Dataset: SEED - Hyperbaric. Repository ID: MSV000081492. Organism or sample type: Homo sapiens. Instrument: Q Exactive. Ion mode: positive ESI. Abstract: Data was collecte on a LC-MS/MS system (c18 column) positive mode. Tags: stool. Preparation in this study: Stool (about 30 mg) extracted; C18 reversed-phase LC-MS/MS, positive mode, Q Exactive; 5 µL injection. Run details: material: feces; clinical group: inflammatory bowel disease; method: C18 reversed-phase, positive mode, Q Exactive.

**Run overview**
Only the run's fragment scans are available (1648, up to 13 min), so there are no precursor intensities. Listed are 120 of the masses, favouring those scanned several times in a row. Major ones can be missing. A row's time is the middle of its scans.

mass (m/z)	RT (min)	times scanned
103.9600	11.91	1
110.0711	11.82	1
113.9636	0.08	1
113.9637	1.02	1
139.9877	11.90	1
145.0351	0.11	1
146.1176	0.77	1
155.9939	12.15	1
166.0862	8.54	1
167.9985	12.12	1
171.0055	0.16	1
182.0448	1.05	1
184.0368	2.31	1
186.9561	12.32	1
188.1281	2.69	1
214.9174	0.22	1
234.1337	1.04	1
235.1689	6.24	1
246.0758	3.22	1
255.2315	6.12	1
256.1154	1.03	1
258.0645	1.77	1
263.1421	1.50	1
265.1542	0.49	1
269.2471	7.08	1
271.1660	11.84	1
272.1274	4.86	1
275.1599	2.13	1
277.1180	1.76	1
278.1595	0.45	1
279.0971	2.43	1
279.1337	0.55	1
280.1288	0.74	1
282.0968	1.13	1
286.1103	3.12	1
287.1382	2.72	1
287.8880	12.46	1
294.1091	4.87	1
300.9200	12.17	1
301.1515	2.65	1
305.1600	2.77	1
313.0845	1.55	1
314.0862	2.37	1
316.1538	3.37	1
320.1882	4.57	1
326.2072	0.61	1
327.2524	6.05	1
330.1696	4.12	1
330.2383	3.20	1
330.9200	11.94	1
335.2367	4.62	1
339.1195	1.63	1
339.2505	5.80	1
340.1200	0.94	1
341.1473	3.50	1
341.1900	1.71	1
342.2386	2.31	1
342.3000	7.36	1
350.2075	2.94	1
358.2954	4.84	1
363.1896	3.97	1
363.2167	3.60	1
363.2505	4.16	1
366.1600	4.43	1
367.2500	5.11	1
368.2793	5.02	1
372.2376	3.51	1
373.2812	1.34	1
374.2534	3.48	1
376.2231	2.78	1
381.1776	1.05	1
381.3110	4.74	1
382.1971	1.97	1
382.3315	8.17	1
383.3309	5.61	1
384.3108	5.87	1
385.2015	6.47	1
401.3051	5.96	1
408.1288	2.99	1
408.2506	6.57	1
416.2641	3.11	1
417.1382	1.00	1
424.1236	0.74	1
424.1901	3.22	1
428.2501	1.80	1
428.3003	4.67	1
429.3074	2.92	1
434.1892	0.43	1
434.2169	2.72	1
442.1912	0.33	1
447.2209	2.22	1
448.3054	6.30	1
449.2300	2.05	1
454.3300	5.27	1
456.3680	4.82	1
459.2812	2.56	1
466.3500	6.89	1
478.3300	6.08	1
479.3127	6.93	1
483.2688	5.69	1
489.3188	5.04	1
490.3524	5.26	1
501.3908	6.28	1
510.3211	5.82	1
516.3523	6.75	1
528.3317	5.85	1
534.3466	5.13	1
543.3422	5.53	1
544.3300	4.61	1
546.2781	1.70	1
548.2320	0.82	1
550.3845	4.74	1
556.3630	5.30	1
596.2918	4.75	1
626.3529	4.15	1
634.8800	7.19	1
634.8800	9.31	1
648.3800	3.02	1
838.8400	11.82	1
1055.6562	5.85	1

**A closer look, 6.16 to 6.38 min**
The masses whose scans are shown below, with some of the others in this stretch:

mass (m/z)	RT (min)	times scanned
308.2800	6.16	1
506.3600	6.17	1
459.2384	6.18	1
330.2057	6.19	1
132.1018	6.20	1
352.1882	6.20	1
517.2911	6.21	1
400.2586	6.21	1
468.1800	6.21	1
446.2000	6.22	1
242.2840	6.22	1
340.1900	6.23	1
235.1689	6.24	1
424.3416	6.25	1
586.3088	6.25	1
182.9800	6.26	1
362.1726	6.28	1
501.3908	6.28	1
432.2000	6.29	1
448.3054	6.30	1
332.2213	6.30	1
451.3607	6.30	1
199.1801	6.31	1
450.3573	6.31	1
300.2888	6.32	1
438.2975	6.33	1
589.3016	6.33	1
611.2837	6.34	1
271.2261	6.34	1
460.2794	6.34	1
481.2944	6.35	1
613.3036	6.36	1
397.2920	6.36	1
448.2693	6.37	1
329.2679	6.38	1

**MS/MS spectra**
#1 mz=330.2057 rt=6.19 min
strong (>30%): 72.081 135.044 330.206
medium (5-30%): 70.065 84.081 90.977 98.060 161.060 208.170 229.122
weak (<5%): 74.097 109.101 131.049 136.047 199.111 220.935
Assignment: [M+H]+ of C20H27NO3; best candidate, uncertain: Piperamide-C9:1, O=C(CCCCCCC=Cc1ccc2c(c1)OCO2)N1CCCC1. Confidence 0.67. Class: Benzodioxoles.
Possible structures for C20H27NO3 [M+H]+ (probability):
Piperamide-C9:1, O=C(CCCCCCC=Cc1ccc2c(c1)OCO2)N1CCCC1 (0.67)
none of these (0.33)

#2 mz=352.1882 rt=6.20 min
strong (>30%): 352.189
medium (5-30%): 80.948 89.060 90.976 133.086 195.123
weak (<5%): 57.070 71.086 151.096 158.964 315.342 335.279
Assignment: Elutes with scan 1, and the two masses fit one molecule, C20H27NO3, as [M+H]+ there and [M+Na]+ here. So this ion is probably C20H27NNaO3+.

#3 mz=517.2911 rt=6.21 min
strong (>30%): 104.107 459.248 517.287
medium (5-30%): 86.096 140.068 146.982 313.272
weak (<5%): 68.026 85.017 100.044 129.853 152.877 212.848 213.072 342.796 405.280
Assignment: Fragments with one fitting formula: 104.107 C5H14NO+, 86.096 C5H12N+. Commonly read as 104.107 (choline), 86.096 (leucine or isoleucine immonium), though other structures fit.

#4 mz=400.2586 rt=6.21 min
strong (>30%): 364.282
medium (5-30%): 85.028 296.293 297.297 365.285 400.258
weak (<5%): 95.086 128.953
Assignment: Precursor loses HCl to 364.282. Fragments with one fitting formula: 85.028 C4H5O2+.

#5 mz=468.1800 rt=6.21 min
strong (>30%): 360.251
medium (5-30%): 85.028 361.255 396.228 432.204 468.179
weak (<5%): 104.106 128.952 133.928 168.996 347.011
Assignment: Precursor loses HCl to 432.204. Fragments with one fitting formula: 85.028 C4H5O2+.

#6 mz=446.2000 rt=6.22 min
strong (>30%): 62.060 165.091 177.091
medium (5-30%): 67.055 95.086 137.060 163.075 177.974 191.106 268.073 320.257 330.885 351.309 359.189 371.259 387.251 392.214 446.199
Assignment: Fragments with one fitting formula: 95.086 C7H11+, 67.055 C5H7+, 62.060 C2H8NO+.

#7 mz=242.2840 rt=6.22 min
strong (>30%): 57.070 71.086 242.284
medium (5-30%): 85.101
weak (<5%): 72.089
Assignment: Ion formula C16H36N+; adduct and structure open. Confidence 1.00. Class: Organonitrogen compounds. May be an in-source fragment.

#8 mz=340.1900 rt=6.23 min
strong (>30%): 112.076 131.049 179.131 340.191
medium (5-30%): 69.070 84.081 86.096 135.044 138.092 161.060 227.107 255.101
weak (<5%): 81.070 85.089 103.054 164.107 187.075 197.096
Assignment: Peaks explained: 161.060 C10H9O2+, 131.049 C9H7O+, 112.076 C6H10NO+. Ion formula C21H26NO3+; adduct and structure open. Confidence 0.99. Class: Benzodioxoles.

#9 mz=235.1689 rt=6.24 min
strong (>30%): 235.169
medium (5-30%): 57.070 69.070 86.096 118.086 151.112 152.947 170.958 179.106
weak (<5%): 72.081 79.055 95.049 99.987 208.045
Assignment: Precursor loses C4H8 to 179.106. Fragments with one fitting formula: 151.112 C10H15O+, 86.096 C5H12N+, 72.081 C4H10N+, 69.070 C5H9+, 57.070 C4H9+. Commonly read as 86.096 (leucine or isoleucine immonium), though other structures fit.

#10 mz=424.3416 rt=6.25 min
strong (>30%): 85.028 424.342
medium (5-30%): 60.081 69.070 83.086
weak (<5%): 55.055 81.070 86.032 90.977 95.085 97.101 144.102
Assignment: Ion formula C25H46NO4+; adduct and structure open. Confidence 1.00. Class: Fatty Acyls.

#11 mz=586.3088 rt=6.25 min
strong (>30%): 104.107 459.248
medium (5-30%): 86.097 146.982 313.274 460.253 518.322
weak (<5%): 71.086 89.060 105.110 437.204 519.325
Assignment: Fragments with one fitting formula: 104.107 C5H14NO+, 86.097 C5H12N+. Commonly read as 104.107 (choline), though other structures fit.

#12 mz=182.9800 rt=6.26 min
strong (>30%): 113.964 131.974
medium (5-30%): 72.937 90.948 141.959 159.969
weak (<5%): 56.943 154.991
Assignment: Reads as inorganic or metal-containing ion. Confidence 0.80.

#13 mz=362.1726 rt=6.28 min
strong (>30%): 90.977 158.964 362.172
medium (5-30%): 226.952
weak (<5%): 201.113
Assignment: Ion formula C21H25NNaO3+; adduct and structure open. Another ion of the same compound would help confirm this. Much of the strong signal is not assigned to this ion.

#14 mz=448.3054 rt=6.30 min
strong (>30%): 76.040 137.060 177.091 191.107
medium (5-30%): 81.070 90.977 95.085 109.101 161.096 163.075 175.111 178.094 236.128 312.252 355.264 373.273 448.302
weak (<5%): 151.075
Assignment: Assigned ions: 191.107 C12H15O2+, 177.091 C11H13O2+, 137.060 C8H9O2+, 76.040 C2H6NO2+. Ion formula C26H42NO5+; adduct and structure open. Confidence 0.94.

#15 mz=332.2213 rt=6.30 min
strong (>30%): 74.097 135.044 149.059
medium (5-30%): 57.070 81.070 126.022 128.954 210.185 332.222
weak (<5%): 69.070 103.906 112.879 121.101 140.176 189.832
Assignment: Ion formula C20H30NO3+; adduct and structure open. Confidence 1.00.

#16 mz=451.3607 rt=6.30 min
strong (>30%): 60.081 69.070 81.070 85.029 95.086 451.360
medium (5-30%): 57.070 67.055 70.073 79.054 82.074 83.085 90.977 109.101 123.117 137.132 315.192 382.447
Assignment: Ion formula C27H48NO4+; adduct and structure open. What was isolated is the M+1 isotope of that ion. Confidence 0.95.

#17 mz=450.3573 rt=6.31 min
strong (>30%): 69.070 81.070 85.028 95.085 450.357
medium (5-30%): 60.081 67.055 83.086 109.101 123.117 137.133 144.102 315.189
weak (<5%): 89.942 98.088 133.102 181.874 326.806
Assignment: Ion formula C27H48NO4+; adduct and structure open. Confidence 0.99.

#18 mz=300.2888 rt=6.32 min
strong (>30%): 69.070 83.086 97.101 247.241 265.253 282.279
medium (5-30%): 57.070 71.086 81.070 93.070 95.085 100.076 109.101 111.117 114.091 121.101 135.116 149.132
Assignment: Ion formula C18H38NO2+; adduct and structure open. Confidence 1.00.

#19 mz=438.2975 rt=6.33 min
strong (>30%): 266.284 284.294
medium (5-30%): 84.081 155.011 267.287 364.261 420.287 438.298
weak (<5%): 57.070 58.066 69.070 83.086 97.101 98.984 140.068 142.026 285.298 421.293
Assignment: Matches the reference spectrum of LPE O-16:1: C21H44NO6P, ion [M+H]+. Double-bond position and branching are not determined.

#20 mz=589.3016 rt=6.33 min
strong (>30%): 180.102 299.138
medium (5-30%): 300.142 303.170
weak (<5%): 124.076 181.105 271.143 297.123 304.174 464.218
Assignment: Peaks explained: 303.170 C17H23N2O3+, 299.138 C17H19N2O3+, 180.102 C10H14NO2+, 124.076 C7H10NO+. [M+H]+ of C33H40N4O6; a weak lead is C=CC1=C(C)C(Cc2[nH]c(Cc3[nH]c(C=C4NC(=O)C(C)=C4CC)c(C)c3CCC(=O)O)c(CCC(=O)O)c2C)NC1=O or something close to it. Confidence 0.51.

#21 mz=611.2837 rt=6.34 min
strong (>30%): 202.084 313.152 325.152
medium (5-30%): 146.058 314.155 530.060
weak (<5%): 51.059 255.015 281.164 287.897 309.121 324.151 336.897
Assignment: Elutes with scan 20, and the two masses fit one molecule, C33H40N4O6, as [M+H]+ there and [M+Na]+ here. The ion is then C33H40N4NaO6+.

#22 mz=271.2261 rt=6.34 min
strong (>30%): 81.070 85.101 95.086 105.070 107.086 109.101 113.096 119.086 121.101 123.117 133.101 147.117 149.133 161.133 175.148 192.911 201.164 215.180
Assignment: Ion C16H31O3+, likely [M+H]+ of C16H30O3; structure open. Confidence 0.79.

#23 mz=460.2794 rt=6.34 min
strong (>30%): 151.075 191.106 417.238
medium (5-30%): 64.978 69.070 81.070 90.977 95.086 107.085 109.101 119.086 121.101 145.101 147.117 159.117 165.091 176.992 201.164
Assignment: Elutes with scan 19, and together they fit one molecule, C21H44NO6P, as [M+H]+ there and [M+Na]+ here. A weak lead: LPE O-16:1, C21H44NO6P, [M+Na]+. This scan alone may not settle the call. Confidence 0.68.

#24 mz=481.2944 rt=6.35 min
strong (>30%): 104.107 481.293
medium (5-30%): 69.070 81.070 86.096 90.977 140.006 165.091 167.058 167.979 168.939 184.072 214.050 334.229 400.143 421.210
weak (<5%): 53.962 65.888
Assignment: Fragments with one fitting formula: 165.091 C10H13O2+, 104.107 C5H14NO+, 86.096 C5H12N+, 81.070 C6H9+, 69.070 C5H9+. Commonly read as 104.107 (choline), though other structures fit.

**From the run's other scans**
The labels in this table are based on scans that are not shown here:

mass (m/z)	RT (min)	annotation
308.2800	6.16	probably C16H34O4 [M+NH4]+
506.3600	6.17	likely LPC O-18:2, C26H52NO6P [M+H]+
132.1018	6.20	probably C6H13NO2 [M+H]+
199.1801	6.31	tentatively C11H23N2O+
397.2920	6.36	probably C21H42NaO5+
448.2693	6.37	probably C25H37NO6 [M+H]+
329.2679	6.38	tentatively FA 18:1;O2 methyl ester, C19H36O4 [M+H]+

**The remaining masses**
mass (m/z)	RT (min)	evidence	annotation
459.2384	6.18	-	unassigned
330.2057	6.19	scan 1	tentatively Piperamide-C9:1, C20H27NO3 [M+H]+
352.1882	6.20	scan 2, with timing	probably [M+Na]+ of the molecule that gives 330.2057 (tentatively Piperamide-C9:1)
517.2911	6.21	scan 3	unassigned
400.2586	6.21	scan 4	unassigned
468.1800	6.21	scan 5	unassigned
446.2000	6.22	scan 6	unassigned
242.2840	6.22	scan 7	C16H36N+
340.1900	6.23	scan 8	C21H26NO3+
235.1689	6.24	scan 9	unassigned
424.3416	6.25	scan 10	C25H46NO4+
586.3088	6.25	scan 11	unassigned
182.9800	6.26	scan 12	probably an inorganic or metal-containing ion
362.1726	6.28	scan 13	probably C21H25NNaO3+ (the spectrum may be mixed)
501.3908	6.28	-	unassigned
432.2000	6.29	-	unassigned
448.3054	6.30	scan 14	C26H42NO5+
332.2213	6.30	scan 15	C20H30NO3+
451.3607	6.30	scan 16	perhaps an isotope peak of C27H48NO4+
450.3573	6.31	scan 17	C27H48NO4+
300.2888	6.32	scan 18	C18H38NO2+
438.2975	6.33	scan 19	putatively LPE O-16:1, C21H44NO6P [M+H]+
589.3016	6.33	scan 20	tentatively C=CC1=C(C)C(Cc2[nH]c(Cc3[nH]c(C=C4NC(=O)C(C)=C4CC)c(C)c3CCC(=O)O)c(CCC(=O)O)c2C)NC1=O or an isomer, C33H40N4O6 [M+H]+
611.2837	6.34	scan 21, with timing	probably [M+Na]+ of the molecule that gives 589.3016 (C33H40N4O6)
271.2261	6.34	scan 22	probably C16H30O3 [M+H]+
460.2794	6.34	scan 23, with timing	probably [M+Na]+ of the molecule that gives 438.2975 (putatively LPE O-16:1)
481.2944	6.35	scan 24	unassigned
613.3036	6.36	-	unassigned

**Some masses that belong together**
- At 6.19 min, 2 masses probably come from one molecule, tentatively Piperamide-C9:1 (C20H27NO3): 330.2057 [M+H]+ and 352.1882 [M+Na]+.
- At 6.33 min, 2 masses probably come from one molecule, putatively LPE O-16:1 (C21H44NO6P): 438.2975 [M+H]+ and 460.2794 [M+Na]+.
- At 6.33 min, 2 masses probably come from one molecule, tentatively C=CC1=C(C)C(Cc2[nH]c(Cc3[nH]c(C=C4NC(=O)C(C)=C4CC)c(C)c3CCC(=O)O)c(CCC(=O)O)c2C)NC1=O or an isomer (C33H40N4O6): 589.3016 [M+H]+ and 611.2837 [M+Na]+.